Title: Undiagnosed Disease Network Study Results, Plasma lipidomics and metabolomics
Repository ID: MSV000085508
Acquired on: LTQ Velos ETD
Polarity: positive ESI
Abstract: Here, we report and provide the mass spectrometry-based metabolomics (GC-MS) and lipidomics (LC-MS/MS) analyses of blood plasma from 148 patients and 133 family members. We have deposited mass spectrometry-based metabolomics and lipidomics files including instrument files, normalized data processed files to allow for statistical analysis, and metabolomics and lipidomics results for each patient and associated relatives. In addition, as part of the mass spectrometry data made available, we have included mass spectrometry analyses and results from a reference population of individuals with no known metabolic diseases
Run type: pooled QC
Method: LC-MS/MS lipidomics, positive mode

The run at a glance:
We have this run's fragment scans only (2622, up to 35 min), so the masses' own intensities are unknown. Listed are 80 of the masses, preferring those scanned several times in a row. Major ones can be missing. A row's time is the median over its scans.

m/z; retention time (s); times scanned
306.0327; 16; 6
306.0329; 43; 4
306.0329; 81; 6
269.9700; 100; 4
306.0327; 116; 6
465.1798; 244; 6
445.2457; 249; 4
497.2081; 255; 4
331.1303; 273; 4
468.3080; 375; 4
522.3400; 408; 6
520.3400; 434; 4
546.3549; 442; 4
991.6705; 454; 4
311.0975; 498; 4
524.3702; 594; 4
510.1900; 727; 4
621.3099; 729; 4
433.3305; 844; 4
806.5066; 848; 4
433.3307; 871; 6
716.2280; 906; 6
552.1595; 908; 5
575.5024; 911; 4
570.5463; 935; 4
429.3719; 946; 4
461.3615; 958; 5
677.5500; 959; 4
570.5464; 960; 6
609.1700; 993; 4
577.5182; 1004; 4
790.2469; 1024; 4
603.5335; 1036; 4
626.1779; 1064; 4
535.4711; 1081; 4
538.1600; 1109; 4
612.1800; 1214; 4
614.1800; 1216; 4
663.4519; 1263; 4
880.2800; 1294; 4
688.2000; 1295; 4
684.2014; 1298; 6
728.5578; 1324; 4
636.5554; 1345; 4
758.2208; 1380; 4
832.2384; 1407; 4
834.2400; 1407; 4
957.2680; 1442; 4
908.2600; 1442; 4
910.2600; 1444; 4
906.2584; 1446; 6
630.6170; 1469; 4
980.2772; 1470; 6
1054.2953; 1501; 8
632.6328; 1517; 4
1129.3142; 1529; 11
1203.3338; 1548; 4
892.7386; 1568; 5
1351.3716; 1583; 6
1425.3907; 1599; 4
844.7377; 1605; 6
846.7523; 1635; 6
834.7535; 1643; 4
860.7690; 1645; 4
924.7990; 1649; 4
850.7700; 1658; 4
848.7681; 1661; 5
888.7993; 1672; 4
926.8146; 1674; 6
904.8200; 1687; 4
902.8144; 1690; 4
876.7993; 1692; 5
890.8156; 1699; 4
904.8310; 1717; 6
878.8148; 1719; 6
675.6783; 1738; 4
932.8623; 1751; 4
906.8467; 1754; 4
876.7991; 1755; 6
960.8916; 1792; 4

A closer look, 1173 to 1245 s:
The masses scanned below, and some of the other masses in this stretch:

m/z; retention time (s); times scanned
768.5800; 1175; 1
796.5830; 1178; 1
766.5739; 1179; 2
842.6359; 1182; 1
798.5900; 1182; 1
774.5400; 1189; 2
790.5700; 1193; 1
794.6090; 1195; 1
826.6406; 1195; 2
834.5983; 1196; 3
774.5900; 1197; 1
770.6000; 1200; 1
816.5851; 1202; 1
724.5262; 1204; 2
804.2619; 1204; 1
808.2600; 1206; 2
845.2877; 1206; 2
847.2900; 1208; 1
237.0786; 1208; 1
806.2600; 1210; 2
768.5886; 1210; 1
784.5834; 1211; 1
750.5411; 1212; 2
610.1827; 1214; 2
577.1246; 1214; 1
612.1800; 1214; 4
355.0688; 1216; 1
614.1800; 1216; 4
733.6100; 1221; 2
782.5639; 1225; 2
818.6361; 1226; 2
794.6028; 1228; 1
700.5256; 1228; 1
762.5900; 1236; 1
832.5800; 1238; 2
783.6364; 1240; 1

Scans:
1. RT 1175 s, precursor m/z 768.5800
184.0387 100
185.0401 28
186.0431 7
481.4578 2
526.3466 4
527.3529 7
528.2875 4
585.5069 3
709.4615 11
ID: Ion formula probably C44H81NO7P+. What was isolated is the M+2 isotope of that ion. Confidence 0.73.

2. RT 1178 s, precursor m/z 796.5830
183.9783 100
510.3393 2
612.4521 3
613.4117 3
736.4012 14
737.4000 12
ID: Ion formula probably C45H83NO8P+. A better scan would help confirm this.

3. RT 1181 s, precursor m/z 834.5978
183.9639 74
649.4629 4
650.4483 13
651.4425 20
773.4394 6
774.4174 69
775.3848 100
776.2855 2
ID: Ion formula probably C48H85NO8P+. A better scan would help confirm this. Much of the strong signal is not assigned to this ion.

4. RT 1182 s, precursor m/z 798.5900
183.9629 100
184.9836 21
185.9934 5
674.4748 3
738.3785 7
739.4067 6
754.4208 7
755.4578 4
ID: Ion formula probably C45H83NO8P+. What was isolated is the M+2 isotope of that ion.

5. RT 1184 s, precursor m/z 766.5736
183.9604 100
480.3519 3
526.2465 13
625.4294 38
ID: Ion formula probably C44H81NO7P+. A better scan would help confirm this. Much of the strong signal is not assigned to this ion.

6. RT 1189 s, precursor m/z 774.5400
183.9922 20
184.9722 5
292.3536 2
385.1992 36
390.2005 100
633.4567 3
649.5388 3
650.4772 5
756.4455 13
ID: Composition C45H77NO7P+; not identified further. A better scan would help confirm this.

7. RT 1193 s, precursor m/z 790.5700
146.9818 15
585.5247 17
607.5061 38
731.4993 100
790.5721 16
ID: Likely formula C44H82NO7P ([M+Na]+, ion C44H82NNaO7P+). Confidence 0.77. Likely class: Glycerophospholipids.
Peak assignments: m/z 790.5721 C44H82NNaO7P+ precursor; m/z 731.4993 C41H73NaO7P+ (C3H9N lost); m/z 585.5247 C39H69O3+; m/z 146.9818 C2H5NaO4P+

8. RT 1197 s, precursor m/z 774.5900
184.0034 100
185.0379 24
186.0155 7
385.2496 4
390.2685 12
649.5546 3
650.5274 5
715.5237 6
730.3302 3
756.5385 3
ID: Ion formula probably C46H80NO8+.

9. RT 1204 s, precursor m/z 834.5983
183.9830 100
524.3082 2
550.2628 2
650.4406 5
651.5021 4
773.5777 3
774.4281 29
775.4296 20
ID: Composition C48H85NO8P+; not identified further. A better scan would help confirm this. Much of the strong signal is not assigned to this ion.

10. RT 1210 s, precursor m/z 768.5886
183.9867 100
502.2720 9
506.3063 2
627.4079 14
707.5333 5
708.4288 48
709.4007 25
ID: Ion formula probably C44H83NO7P+. A better scan would help confirm this.

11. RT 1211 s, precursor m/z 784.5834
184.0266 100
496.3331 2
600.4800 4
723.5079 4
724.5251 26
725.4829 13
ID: Composition C44H83NO8P+; not identified further. A better scan would help confirm this.

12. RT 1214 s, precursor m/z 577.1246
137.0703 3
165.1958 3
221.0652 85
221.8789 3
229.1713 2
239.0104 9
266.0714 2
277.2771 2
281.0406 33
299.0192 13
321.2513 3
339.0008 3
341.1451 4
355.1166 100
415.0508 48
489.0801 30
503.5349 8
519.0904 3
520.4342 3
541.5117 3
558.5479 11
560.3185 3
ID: Reads as siloxane background ion. A better scan would help confirm this. Confidence 0.93.

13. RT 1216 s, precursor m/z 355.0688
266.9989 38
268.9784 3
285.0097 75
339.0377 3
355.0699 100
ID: Reads as siloxane background ion. Confidence 0.95.

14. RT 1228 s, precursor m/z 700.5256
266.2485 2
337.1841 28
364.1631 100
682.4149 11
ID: Probably PE 34:1, C39H76NO8P, as [M+H-H2O]+. Confidence 0.78.

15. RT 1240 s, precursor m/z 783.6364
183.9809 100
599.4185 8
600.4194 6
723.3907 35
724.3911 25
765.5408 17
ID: Ion formula probably C45H88N2O6P+. A better scan would help confirm this.

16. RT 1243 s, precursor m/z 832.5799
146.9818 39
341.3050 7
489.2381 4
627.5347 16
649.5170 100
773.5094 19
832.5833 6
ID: A weak lead: PC 38:4, C46H84NO8P, [M+Na]+. Confidence 0.50.
Peak assignments: m/z 832.5833 C46H84NNaO8P+ precursor; m/z 773.5094 C43H75NaO8P+ (C3H9N lost); m/z 489.2381 C25H39NaO6P+; m/z 341.3050 C21H41O3+; m/z 146.9818 C2H5NaO4P+

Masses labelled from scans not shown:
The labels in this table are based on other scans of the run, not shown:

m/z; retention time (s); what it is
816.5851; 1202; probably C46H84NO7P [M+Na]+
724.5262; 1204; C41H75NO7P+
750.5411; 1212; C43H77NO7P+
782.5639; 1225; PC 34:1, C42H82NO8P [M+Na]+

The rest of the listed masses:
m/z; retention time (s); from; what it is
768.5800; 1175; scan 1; perhaps an isotope peak of C44H81NO7P+
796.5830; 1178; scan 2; tentatively C45H83NO8P+
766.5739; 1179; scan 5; tentatively C44H81NO7P+ (the spectrum may be mixed)
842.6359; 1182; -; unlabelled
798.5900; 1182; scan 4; perhaps an isotope peak of C45H83NO8P+
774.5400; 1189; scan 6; probably C45H77NO7P+
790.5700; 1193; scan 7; probably C44H82NO7P [M+Na]+
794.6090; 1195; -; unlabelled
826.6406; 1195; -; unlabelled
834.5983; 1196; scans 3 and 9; tentatively C48H85NO8P+ (the spectrum may be mixed)
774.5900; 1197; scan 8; tentatively C46H80NO8+
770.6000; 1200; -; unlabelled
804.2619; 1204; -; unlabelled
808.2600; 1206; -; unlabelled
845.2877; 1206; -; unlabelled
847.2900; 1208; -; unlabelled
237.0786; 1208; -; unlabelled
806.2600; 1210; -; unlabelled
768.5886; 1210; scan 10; tentatively C44H83NO7P+
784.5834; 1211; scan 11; probably C44H83NO8P+
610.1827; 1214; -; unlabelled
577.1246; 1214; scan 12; probably a siloxane background ion
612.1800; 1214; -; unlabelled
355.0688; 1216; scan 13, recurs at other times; probably a siloxane background ion (perhaps background, or a peak's tail)
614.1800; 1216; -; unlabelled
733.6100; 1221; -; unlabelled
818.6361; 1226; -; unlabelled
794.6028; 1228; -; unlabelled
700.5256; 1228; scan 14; likely PE 34:1, C39H76NO8P [M+H-H2O]+
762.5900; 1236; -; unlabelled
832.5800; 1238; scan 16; tentatively PC 38:4, C46H84NO8P [M+Na]+
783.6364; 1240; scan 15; tentatively C45H88N2O6P+